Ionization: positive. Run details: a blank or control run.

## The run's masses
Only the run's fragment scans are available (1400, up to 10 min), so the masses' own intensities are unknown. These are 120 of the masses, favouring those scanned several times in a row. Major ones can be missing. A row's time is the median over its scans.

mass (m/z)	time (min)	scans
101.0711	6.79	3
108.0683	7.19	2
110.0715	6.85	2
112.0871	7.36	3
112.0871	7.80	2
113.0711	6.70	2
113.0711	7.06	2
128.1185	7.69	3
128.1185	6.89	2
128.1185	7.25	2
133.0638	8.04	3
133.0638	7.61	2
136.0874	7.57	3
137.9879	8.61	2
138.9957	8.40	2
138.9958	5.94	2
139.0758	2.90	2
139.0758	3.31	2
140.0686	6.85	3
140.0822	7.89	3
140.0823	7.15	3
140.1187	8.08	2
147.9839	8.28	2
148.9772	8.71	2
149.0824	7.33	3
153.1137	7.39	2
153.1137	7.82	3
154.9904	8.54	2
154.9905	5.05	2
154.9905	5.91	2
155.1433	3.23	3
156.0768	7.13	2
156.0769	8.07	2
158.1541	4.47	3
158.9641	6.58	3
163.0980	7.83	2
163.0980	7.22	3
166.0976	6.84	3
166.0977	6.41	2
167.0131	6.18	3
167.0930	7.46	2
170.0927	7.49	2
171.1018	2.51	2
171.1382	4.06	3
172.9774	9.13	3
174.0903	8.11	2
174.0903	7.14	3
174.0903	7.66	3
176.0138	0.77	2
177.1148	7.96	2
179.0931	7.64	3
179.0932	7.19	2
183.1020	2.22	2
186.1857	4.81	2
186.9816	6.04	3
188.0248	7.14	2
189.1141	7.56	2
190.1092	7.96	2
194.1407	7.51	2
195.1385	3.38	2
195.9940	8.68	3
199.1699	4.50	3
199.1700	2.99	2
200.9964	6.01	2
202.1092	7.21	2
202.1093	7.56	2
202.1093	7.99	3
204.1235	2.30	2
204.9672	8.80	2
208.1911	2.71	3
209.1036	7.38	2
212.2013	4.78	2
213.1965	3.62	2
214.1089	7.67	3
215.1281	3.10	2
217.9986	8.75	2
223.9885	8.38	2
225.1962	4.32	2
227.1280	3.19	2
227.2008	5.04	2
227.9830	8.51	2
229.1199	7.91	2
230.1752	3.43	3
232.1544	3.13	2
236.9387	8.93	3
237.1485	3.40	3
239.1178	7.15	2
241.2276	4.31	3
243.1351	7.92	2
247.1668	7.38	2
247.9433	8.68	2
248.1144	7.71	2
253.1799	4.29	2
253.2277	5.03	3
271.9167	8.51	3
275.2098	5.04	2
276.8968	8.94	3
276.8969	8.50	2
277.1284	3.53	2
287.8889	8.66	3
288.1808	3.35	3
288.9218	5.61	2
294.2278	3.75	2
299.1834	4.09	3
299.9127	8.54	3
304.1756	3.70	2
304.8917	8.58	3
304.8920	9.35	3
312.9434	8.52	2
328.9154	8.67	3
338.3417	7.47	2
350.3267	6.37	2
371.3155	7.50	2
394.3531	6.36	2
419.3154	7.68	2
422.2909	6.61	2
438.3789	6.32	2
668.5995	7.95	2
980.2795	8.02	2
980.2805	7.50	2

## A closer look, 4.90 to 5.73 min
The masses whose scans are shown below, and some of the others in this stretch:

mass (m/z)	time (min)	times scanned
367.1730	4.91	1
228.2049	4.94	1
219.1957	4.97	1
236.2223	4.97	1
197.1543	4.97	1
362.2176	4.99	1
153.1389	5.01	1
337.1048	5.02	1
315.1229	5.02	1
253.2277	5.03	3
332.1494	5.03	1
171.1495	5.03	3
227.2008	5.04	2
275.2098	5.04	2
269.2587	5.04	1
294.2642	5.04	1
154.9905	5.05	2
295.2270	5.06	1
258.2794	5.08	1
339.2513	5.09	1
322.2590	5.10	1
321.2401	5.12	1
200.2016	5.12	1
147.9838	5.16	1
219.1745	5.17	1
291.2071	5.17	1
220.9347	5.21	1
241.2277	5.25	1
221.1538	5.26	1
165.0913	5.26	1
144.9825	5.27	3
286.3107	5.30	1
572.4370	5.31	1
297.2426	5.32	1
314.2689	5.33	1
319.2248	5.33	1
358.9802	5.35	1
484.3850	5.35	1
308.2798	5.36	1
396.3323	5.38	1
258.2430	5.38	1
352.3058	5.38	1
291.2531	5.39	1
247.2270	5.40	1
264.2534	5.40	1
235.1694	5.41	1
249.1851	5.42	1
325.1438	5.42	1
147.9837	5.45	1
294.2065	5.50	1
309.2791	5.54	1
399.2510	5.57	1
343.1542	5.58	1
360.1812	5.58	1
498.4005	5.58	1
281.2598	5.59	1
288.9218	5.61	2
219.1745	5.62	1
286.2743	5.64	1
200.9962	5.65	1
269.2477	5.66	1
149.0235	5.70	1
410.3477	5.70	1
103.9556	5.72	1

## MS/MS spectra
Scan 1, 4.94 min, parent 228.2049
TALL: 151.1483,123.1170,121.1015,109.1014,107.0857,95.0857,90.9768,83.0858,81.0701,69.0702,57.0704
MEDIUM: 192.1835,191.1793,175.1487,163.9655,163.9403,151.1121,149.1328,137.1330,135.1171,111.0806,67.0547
Mass differences fit 2 H2O to 192.1835. No formula scored well. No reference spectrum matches.

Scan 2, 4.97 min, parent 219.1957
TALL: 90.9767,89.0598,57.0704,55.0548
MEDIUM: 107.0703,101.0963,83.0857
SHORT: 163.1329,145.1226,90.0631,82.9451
Composition C12H27O3+; not identified further. Class: Organooxygen compounds.
Fragment ions: m/z 163.1329 C8H19O3+ (C4H8 lost) | m/z 145.1226 C8H17O2+ (C4H10O lost) | m/z 107.0703 C4H11O3+ | m/z 101.0963 C6H13O+ | m/z 83.0857 C6H11+ | m/z 57.0704 C4H9+ | m/z 55.0548 C4H7+

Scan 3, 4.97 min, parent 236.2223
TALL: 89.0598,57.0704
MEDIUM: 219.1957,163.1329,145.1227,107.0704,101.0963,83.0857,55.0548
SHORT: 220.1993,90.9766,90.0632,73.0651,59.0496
[M+NH4]+ of C12H26O3, probably 1-[2-(2-butoxyethoxy)ethoxy]butane, CCCCOCCOCCOCCCC. Class: Organooxygen compounds.
Fragment ions: m/z 219.1957 C12H27O3+ (NH3 lost) | m/z 163.1329 C8H19O3+ (C4H11N lost) | m/z 107.0704 C4H11O3+ | m/z 101.0963 C6H13O+ | m/z 83.0857 C6H11+ | m/z 73.0651 C4H9O+ | m/z 59.0496 C3H7O+ | m/z 57.0704 C4H9+ | m/z 55.0548 C4H7+
Candidates for C12H26O3 [M+NH4]+, with the chance of each: 1-[2-(2-butoxyethoxy)ethoxy]butane, CCCCOCCOCCOCCCC, p=0.76 | other, p=0.24

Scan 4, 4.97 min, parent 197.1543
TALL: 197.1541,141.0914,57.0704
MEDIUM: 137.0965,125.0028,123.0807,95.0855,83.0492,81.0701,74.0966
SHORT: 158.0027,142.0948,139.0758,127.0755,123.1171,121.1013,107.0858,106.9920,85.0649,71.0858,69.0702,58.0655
Likely formula C12H20O2 ([M+H]+, ion C12H21O2+).
Fragment ions: m/z 197.1541 C12H21O2+ (precursor) | m/z 141.0914 C8H13O2+ (C4H8 lost) | m/z 139.0758 C8H11O2+ (C4H10 lost) | m/z 137.0965 C9H13O+ (C3H8O lost) | m/z 127.0755 C7H11O2+ (C5H10 lost) | m/z 123.1171 C9H15+ (C3H6O2 lost) | m/z 123.0807 C8H11O+ (C4H10O lost) | m/z 121.1013 C9H13+ (C3H8O2 lost) | m/z 107.0858 C8H11+ (C4H10O2 lost) | m/z 95.0855 C7H11+ | m/z 85.0649 C5H9O+ | m/z 83.0492 C5H7O+ | m/z 81.0701 C6H9+ | m/z 71.0858 C5H11+ | m/z 69.0702 C5H9+ | m/z 57.0704 C4H9+

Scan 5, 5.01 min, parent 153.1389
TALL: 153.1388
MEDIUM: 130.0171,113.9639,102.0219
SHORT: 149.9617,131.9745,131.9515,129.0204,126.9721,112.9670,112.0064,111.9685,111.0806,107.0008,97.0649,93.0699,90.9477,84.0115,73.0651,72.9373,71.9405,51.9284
Tentative composition C9H17N2+. This ion alone may not settle the call.

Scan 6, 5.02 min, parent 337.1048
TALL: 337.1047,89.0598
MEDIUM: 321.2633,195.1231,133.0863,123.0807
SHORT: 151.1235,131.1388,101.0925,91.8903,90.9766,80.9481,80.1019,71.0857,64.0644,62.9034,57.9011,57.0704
[M+Na]+ of C18H18O5, probably Diethylene glycol dibenzoate, O=C(OCCOCCOC(=O)c1ccccc1)c1ccccc1. This ion alone may not settle the call.
Fragment ions: m/z 337.1047 C18H18NaO5+ (precursor) | m/z 123.0807 C8H11O+ | m/z 71.0857 C5H11+ | m/z 57.0704 C4H9+

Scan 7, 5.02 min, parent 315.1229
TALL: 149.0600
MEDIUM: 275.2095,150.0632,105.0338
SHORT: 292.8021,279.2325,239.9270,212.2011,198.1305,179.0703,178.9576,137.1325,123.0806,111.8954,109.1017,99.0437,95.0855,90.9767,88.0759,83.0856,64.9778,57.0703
Elutes with scan 6, and the two masses fit one molecule, C18H18O5, as [M+Na]+ there and [M+H]+ here. [M+H]+ of C18H18O5; best candidate, uncertain: Diethylene glycol dibenzoate, O=C(OCCOCCOC(=O)c1ccccc1)c1ccccc1. This scan alone may not settle the call.
Fragment ions: m/z 179.0703 C10H11O3+ | m/z 149.0600 C9H9O2+ | m/z 123.0806 C8H11O+ | m/z 109.1017 C8H13+ | m/z 105.0338 C7H5O+ | m/z 99.0437 C5H7O2+ | m/z 95.0855 C7H11+ | m/z 83.0856 C6H11+ | m/z 57.0703 C4H9+
Candidates for C18H18O5 [M+H]+, with the chance of each: Diethylene glycol dibenzoate, O=C(OCCOCCOC(=O)c1ccccc1)c1ccccc1, p=0.57 | other, p=0.43

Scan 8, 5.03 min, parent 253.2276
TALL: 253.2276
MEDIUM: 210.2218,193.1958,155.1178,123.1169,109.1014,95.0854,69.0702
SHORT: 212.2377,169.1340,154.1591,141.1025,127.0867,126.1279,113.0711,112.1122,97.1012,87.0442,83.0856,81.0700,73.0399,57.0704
Tentative composition C15H29N2O+.
Fragment ions: m/z 253.2276 C15H29N2O+ (precursor) | m/z 210.2218 C14H28N+ (HNCO lost) | m/z 193.1958 C14H25+ (CH4N2O lost) | m/z 169.1340 C9H17N2O+ (C6H12 lost) | m/z 155.1178 C8H15N2O+ (C7H14 lost) | m/z 154.1591 C10H20N+ (C5H9NO lost) | m/z 141.1025 C7H13N2O+ | m/z 127.0867 C6H11N2O+ | m/z 126.1279 C8H16N+ | m/z 123.1169 C9H15+ | m/z 113.0711 C5H9N2O+ | m/z 112.1122 C7H14N+ | m/z 109.1014 C8H13+ | m/z 97.1012 C7H13+ | m/z 95.0854 C7H11+ | m/z 83.0856 C6H11+ | m/z 81.0700 C6H9+ | m/z 73.0399 C2H5N2O+ | m/z 69.0702 C5H9+ | m/z 57.0704 C4H9+

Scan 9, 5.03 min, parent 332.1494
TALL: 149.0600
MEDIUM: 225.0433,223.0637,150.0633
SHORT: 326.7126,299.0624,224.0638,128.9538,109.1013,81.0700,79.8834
Elutes with scan 6, and together they fit one molecule, C18H18O5, as [M+Na]+ there and [M+NH4]+ here. That would make the ion C18H22NO5+.
Fragment ions: m/z 149.0600 C9H9O2+ | m/z 109.1013 C8H13+ | m/z 81.0700 C6H9+

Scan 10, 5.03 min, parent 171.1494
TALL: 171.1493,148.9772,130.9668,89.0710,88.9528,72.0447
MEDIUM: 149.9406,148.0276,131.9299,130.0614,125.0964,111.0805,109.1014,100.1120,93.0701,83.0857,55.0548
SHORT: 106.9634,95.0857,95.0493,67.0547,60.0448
Composition C9H19N2O+; not identified further.
Fragment ions: m/z 171.1493 C9H19N2O+ (precursor) | m/z 125.0964 C8H13O+ (CH6N2 lost) | m/z 111.0805 C7H11O+ (C2H8N2 lost) | m/z 109.1014 C8H13+ (CH6N2O lost) | m/z 100.1120 C6H14N+ (C3H5NO lost) | m/z 95.0857 C7H11+ (C2H8N2O lost) | m/z 93.0701 C7H9+ | m/z 89.0710 C3H9N2O+ (C6H10 lost) | m/z 83.0857 C6H11+ (C3H8N2O lost) | m/z 72.0447 C3H6NO+ (C6H13N lost) | m/z 67.0547 C5H7+ | m/z 60.0448 C2H6NO+ | m/z 55.0548 C4H7+
Candidates for C9H18N2O [M+H]+, with the chance of each: 3-Cyclohexyl-1,1-dimethylurea, CN(C)C(=O)NC1CCCCC1, p=0.37 | other, p=0.63

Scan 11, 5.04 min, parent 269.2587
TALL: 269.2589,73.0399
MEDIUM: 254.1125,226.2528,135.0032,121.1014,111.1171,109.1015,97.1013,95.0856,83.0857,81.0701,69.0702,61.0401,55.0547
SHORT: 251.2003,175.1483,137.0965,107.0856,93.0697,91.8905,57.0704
Tentative composition C16H33N2O+. This scan alone may not settle the call.
Fragment ions: m/z 269.2589 C16H33N2O+ (precursor) | m/z 226.2528 C15H32N+ (HNCO lost) | m/z 137.0965 C9H13O+ | m/z 121.1014 C9H13+ | m/z 111.1171 C8H15+ | m/z 109.1015 C8H13+ | m/z 107.0856 C8H11+ | m/z 97.1013 C7H13+ | m/z 95.0856 C7H11+ | m/z 93.0697 C7H9+ | m/z 83.0857 C6H11+ | m/z 81.0701 C6H9+ | m/z 73.0399 C2H5N2O+ | m/z 69.0702 C5H9+ | m/z 57.0704 C4H9+ | m/z 55.0547 C4H7+

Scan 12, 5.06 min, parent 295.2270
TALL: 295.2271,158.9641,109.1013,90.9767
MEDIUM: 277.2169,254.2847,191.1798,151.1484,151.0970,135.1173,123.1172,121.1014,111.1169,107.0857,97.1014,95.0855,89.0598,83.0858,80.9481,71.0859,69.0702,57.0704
Composition C18H31O3+; not identified further.
Fragment ions: m/z 295.2271 C18H31O3+ (precursor) | m/z 277.2169 C18H29O2+ (H2O lost) | m/z 191.1798 C14H23+ | m/z 151.1484 C11H19+ | m/z 135.1173 C10H15+ | m/z 123.1172 C9H15+ | m/z 121.1014 C9H13+ | m/z 111.1169 C8H15+ | m/z 109.1013 C8H13+ | m/z 107.0857 C8H11+ | m/z 97.1014 C7H13+ | m/z 95.0855 C7H11+ | m/z 83.0858 C6H11+ | m/z 71.0859 C5H11+ | m/z 69.0702 C5H9+ | m/z 57.0704 C4H9+

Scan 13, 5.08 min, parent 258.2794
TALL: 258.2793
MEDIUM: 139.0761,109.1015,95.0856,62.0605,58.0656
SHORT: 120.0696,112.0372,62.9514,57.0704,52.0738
Composition C16H36NO+; not identified further.
Fragment ions: m/z 258.2793 C16H36NO+ (precursor) | m/z 109.1015 C8H13+ | m/z 95.0856 C7H11+ | m/z 62.0605 C2H8NO+ | m/z 58.0656 C3H8N+ | m/z 57.0704 C4H9+

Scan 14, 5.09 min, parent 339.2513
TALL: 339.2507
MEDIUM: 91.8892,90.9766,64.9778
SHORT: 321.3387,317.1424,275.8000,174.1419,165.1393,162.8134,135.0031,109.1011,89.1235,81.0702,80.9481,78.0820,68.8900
Tentative composition C18H36NaO4+. This ion alone may not settle the call.

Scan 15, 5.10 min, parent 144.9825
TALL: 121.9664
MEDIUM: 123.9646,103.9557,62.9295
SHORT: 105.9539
Reads as inorganic or metal-containing ion.

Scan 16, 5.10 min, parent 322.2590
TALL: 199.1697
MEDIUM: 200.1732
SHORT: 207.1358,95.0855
Likely formula C16H32O5 ([M+NH4]+, ion C16H36NO5+). Much of the strong signal is not assigned to this ion.

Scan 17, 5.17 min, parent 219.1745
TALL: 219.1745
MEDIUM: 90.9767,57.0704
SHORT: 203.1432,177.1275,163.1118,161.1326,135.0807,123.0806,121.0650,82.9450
Likely formula C15H22O ([M+H]+, ion C15H23O+).
Fragment ions: m/z 219.1745 C15H23O+ (precursor) | m/z 203.1432 C14H19O+ (CH4 lost) | m/z 177.1275 C12H17O+ (C3H6 lost) | m/z 163.1118 C11H15O+ (C4H8 lost) | m/z 161.1326 C12H17+ (C3H6O lost) | m/z 135.0807 C9H11O+ (C6H12 lost) | m/z 123.0806 C8H11O+ (C7H12 lost) | m/z 121.0650 C8H9O+ (C7H14 lost) | m/z 57.0704 C4H9+
Candidates, with the chance of each: 3,5-Di-tert-butylbenzaldehyde, CC(C)(C)c1cc(C=O)cc(C(C)(C)C)c1 as [M+H]+, p=0.20 | 3,5-Di-tert-butyl-4-hydroxybenzyl alcohol, CC(C)(C)c1cc(CO)cc(C(C)(C)C)c1O as [M+H-H2O]+, p=0.05 | other, p=0.75

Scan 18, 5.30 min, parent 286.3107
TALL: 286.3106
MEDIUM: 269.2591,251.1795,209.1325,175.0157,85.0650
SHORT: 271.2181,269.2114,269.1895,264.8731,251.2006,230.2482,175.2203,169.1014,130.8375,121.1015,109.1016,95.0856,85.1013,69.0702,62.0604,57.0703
Likely formula C18H39NO ([M+H]+, ion C18H40NO+).

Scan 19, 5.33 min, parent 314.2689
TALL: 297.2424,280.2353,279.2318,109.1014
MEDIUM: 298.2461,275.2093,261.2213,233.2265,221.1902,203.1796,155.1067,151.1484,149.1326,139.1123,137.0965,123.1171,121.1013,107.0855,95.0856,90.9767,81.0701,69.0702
Composition C18H36NO3+; not identified further.
Fragment ions: m/z 297.2424 C18H33O3+ (NH3 lost) | m/z 279.2318 C18H31O2+ (H2O + NH3 lost) | m/z 261.2213 C18H29O+ (2 H2O + NH3 lost) | m/z 233.2265 C17H29+ | m/z 221.1902 C15H25O+ | m/z 203.1796 C15H23+ | m/z 155.1067 C9H15O2+ | m/z 151.1484 C11H19+ | m/z 149.1326 C11H17+ | m/z 139.1123 C9H15O+ | m/z 137.0965 C9H13O+ | m/z 123.1171 C9H15+ | m/z 121.1013 C9H13+ | m/z 109.1014 C8H13+ | m/z 107.0855 C8H11+ | m/z 95.0856 C7H11+ | m/z 81.0701 C6H9+ | m/z 69.0702 C5H9+

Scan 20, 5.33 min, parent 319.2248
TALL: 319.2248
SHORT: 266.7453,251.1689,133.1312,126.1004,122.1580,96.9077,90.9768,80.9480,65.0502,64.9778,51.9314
Composition C18H32NaO3+; not identified further. This ion alone may not settle the call.

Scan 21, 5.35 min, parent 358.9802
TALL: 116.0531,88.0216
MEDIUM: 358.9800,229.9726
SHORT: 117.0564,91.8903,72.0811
Probably not a sample metabolite as such: aluminium adduct ion, AlC15H8O7S+.

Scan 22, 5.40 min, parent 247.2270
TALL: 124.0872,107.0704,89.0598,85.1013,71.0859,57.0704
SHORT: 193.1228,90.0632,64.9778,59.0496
[M+H]+ of C14H30O3; a weak lead is 2-(2-decoxyethoxy)ethanol, CCCCCCCCCCOCCOCCO or something close to it. Class: Organooxygen compounds.
Fragment ions: m/z 107.0704 C4H11O3+ | m/z 85.1013 C6H13+ | m/z 71.0859 C5H11+ | m/z 59.0496 C3H7O+ | m/z 57.0704 C4H9+

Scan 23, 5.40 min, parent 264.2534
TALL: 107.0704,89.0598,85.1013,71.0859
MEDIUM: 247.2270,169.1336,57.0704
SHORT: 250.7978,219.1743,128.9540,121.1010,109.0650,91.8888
Appears at about the same time as scan 22, and together they fit one molecule, C14H30O3, as [M+H]+ there and [M+NH4]+ here. The ion is then C14H34NO3+.
Fragment ions: m/z 247.2270 C14H31O3+ (NH3 lost) | m/z 121.1010 C9H13+ | m/z 107.0704 C4H11O3+ | m/z 85.1013 C6H13+ | m/z 71.0859 C5H11+ | m/z 57.0704 C4H9+
Candidates for C14H30O3 [M+NH4]+, with the chance of each: 2-(2-decoxyethoxy)ethanol, CCCCCCCCCCOCCOCCO, p=0.24 | 2-[2-(8-methylnonoxy)ethoxy]ethanol, CC(C)CCCCCCCOCCOCCO, p=0.08 | 2-[2-(7-methylnonoxy)ethoxy]ethanol, CCC(C)CCCCCCOCCOCCO, p=0.04 | other, p=0.64

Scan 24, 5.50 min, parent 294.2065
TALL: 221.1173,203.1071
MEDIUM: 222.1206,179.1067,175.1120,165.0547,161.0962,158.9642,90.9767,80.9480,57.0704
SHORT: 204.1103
Composition C17H28NO3+; not identified further. This ion alone may not settle the call.
Fragment ions: m/z 221.1173 C13H17O3+ (C4H11N lost) | m/z 179.1067 C11H15O2+ | m/z 175.1120 C12H15O+ | m/z 165.0547 C9H9O3+ | m/z 161.0962 C11H13O+ | m/z 57.0704 C4H9+

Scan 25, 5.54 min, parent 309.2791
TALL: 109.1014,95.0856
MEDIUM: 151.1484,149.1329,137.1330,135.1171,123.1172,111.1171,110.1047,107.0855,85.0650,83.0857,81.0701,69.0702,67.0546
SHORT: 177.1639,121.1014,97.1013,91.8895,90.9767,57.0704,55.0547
Composition C20H37O2+; not identified further.
Fragment ions: m/z 177.1639 C13H21+ | m/z 151.1484 C11H19+ | m/z 149.1329 C11H17+ | m/z 137.1330 C10H17+ | m/z 135.1171 C10H15+ | m/z 123.1172 C9H15+ | m/z 121.1014 C9H13+ | m/z 111.1171 C8H15+ | m/z 109.1014 C8H13+ | m/z 107.0855 C8H11+ | m/z 97.1013 C7H13+ | m/z 95.0856 C7H11+ | m/z 85.0650 C5H9O+ | m/z 83.0857 C6H11+ | m/z 81.0701 C6H9+ | m/z 69.0702 C5H9+ | m/z 67.0546 C5H7+ | m/z 57.0704 C4H9+ | m/z 55.0547 C4H7+

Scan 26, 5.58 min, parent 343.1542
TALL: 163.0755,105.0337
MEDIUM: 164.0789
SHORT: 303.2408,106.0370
Composition C20H23O5+; not identified further. Class: Benzene and substituted derivatives.
Fragment ions: m/z 163.0755 C10H11O2+ | m/z 105.0337 C7H5O+

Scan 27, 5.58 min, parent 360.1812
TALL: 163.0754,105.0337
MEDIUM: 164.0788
[M+NH4]+ of C20H22O5; best candidate, uncertain: Di(propylene glycol) dibenzoate, CC(COCC(C)OC(=O)c1ccccc1)OC(=O)c1ccccc1.
Fragment ions: m/z 163.0754 C10H11O2+ | m/z 105.0337 C7H5O+
Candidates for C20H22O5 [M+NH4]+, with the chance of each: Di(propylene glycol) dibenzoate, CC(COCC(C)OC(=O)c1ccccc1)OC(=O)c1ccccc1, p=0.63 | 2-(2-benzoyloxypropoxy)propyl benzoate, CC(COC(=O)c1ccccc1)OCC(C)OC(=O)c1ccccc1, p=0.14 | 2-(1-benzoyloxypropan-2-yloxy)propyl benzoate, CC(COC(=O)c1ccccc1)OC(C)COC(=O)c1ccccc1, p=0.06 | 3-(3-benzoyloxypropoxy)propyl benzoate, O=C(OCCCOCCCOC(=O)c1ccccc1)c1ccccc1, p=0.04 | other, p=0.13

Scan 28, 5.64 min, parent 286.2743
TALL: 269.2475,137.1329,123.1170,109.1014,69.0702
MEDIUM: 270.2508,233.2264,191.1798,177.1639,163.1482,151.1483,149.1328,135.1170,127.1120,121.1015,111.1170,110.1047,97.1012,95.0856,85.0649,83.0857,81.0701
Likely formula C17H32O2 ([M+NH4]+, ion C17H36NO2+).
Fragment ions: m/z 269.2475 C17H33O2+ (NH3 lost) | m/z 233.2264 C17H29+ (2 H2O + NH3 lost) | m/z 191.1798 C14H23+ | m/z 151.1483 C11H19+ | m/z 149.1328 C11H17+ | m/z 137.1329 C10H17+ | m/z 135.1170 C10H15+ | m/z 127.1120 C8H15O+ | m/z 123.1170 C9H15+ | m/z 121.1015 C9H13+ | m/z 111.1170 C8H15+ | m/z 109.1014 C8H13+ | m/z 97.1012 C7H13+ | m/z 95.0856 C7H11+ | m/z 85.0649 C5H9O+ | m/z 83.0857 C6H11+ | m/z 81.0701 C6H9+ | m/z 69.0702 C5H9+

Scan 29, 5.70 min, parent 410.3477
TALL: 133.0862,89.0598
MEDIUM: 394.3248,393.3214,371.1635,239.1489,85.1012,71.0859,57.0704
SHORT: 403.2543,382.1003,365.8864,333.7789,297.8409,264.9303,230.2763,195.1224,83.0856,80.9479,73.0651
[M+NH4]+ of C21H44O6; a weak lead is 2-[2-[2-[2-(2-undecoxyethoxy)ethoxy]ethoxy]ethoxy]ethanol, CCCCCCCCCCCOCCOCCOCCOCCOCCO or something close to it. Class: Organooxygen compounds.
Fragment ions: m/z 393.3214 C21H45O6+ (NH3 lost) | m/z 239.1489 C10H23O6+ | m/z 195.1224 C8H19O5+ | m/z 85.1012 C6H13+ | m/z 83.0856 C6H11+ | m/z 73.0651 C4H9O+ | m/z 71.0859 C5H11+ | m/z 57.0704 C4H9+

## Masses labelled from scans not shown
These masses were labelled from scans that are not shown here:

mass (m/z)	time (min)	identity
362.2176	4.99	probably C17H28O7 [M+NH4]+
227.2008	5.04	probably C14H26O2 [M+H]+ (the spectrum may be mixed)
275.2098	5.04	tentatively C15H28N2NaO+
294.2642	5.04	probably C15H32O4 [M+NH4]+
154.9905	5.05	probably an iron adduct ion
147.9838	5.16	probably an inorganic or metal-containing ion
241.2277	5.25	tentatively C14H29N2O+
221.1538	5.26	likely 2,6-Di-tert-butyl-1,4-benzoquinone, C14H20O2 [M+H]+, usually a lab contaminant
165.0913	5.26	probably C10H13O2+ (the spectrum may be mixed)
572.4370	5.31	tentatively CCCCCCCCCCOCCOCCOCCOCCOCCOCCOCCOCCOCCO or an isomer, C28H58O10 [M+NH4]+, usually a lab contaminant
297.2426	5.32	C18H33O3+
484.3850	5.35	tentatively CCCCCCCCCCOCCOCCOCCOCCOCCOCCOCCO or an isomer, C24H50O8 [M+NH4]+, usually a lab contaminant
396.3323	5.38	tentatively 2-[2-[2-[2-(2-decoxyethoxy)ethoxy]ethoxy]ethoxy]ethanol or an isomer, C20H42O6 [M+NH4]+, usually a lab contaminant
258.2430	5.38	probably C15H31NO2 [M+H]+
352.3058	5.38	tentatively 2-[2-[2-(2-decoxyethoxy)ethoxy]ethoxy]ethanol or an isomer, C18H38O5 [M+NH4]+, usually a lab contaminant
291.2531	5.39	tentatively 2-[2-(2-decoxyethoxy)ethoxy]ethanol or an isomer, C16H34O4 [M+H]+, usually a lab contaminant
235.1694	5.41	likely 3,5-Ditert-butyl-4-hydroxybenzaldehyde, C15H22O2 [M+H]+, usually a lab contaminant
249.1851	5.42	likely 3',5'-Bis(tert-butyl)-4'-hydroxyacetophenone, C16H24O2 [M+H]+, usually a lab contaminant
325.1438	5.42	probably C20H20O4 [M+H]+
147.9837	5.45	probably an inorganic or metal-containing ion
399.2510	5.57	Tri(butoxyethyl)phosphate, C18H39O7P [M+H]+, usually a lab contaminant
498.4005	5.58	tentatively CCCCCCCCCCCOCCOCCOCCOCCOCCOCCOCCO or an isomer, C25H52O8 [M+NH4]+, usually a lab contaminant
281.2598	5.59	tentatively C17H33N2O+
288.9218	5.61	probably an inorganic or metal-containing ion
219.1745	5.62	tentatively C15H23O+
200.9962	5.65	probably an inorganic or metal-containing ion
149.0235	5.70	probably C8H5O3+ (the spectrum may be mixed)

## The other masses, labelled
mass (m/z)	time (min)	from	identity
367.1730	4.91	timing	probably [M+Na]+ of the molecule that gives 362.2176 (C17H28O7)
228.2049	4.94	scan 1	no label
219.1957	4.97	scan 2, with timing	probably [M+H]+ of the molecule that gives 236.2223 (likely 1-[2-(2-butoxyethoxy)ethoxy]butane), usually a lab contaminant
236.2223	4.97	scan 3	likely 1-[2-(2-butoxyethoxy)ethoxy]butane, C12H26O3 [M+NH4]+, usually a lab contaminant
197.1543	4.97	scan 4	probably C12H20O2 [M+H]+
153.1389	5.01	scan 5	tentatively C9H17N2+
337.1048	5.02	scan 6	likely Diethylene glycol dibenzoate, C18H18O5 [M+Na]+, usually a lab contaminant
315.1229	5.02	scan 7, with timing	probably [M+H]+ of the molecule that gives 337.1048 (likely Diethylene glycol dibenzoate), usually a lab contaminant
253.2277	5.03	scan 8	tentatively C15H29N2O+
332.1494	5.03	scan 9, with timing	probably [M+NH4]+ of the molecule that gives 337.1048 (likely Diethylene glycol dibenzoate), usually a lab contaminant
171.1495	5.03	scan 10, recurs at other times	C9H19N2O+ (perhaps background, or a peak's tail)
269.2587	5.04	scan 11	tentatively C16H33N2O+
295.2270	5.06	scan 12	C18H31O3+
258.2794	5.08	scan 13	C16H36NO+
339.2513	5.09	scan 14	tentatively C18H36NaO4+
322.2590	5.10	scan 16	probably C16H32O5 [M+NH4]+ (the spectrum may be mixed)
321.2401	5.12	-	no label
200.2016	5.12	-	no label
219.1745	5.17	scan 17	probably C15H22O [M+H]+
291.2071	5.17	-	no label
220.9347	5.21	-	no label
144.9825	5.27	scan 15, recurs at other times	probably an inorganic or metal-containing ion (perhaps background, or a peak's tail)
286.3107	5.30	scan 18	probably C18H39NO [M+H]+
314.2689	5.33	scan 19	C18H36NO3+
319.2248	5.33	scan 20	probably C18H32NaO3+
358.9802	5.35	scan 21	probably an aluminium adduct ion
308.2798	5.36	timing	probably [M+NH4]+ of the molecule that gives 291.2531 (tentatively 2-[2-(2-decoxyethoxy)ethoxy]ethanol or an isomer), usually a lab contaminant
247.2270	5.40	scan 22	tentatively 2-(2-decoxyethoxy)ethanol or an isomer, C14H30O3 [M+H]+, usually a lab contaminant
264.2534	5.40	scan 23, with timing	probably [M+NH4]+ of the molecule that gives 247.2270 (tentatively 2-(2-decoxyethoxy)ethanol or an isomer), usually a lab contaminant
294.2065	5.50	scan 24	probably C17H28NO3+
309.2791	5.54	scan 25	C20H37O2+
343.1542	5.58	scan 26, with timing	probably [M+H]+ of the molecule that gives 360.1812 (tentatively Di(propylene glycol) dibenzoate), usually a lab contaminant
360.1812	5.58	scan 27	tentatively Di(propylene glycol) dibenzoate, C20H22O5 [M+NH4]+, usually a lab contaminant
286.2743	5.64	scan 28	probably C17H32O2 [M+NH4]+
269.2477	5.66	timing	probably [M+H]+ of the molecule that gives 286.2743 (C17H32O2)
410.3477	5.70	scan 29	tentatively 2-[2-[2-[2-(2-undecoxyethoxy)ethoxy]ethoxy]ethoxy]ethanol or an isomer, C21H44O6 [M+NH4]+, usually a lab contaminant
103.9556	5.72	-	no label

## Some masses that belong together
- At 4.97 min, 2 masses probably come from one molecule, likely 1-[2-(2-butoxyethoxy)ethoxy]butane (C12H26O3), usually a lab contaminant: 236.2223 [M+NH4]+ and 219.1957 [M+H]+.
- At 4.99 min, 2 masses probably come from one molecule, C17H28O7: 362.2176 [M+NH4]+ and 367.1730 [M+Na]+.
- At 5.02 min, 3 masses probably come from one molecule, likely Diethylene glycol dibenzoate (C18H18O5), usually a lab contaminant: 337.1048 [M+Na]+, 315.1229 [M+H]+ and 332.1494 [M+NH4]+.
- At 5.39 min, 2 masses probably come from one molecule, tentatively 2-[2-(2-decoxyethoxy)ethoxy]ethanol or an isomer (C16H34O4), usually a lab contaminant: 291.2531 [M+H]+ and 308.2798 [M+NH4]+.
- At 5.40 min, 2 masses probably come from one molecule, tentatively 2-(2-decoxyethoxy)ethanol or an isomer (C14H30O3), usually a lab contaminant: 247.2270 [M+H]+ and 264.2534 [M+NH4]+.
- At 5.58 min, 2 masses probably come from one molecule, tentatively Di(propylene glycol) dibenzoate (C20H22O5), usually a lab contaminant: 360.1812 [M+NH4]+ and 343.1542 [M+H]+.
- At 5.64 min, 2 masses probably come from one molecule, C17H32O2: 286.2743 [M+NH4]+ and 269.2477 [M+H]+.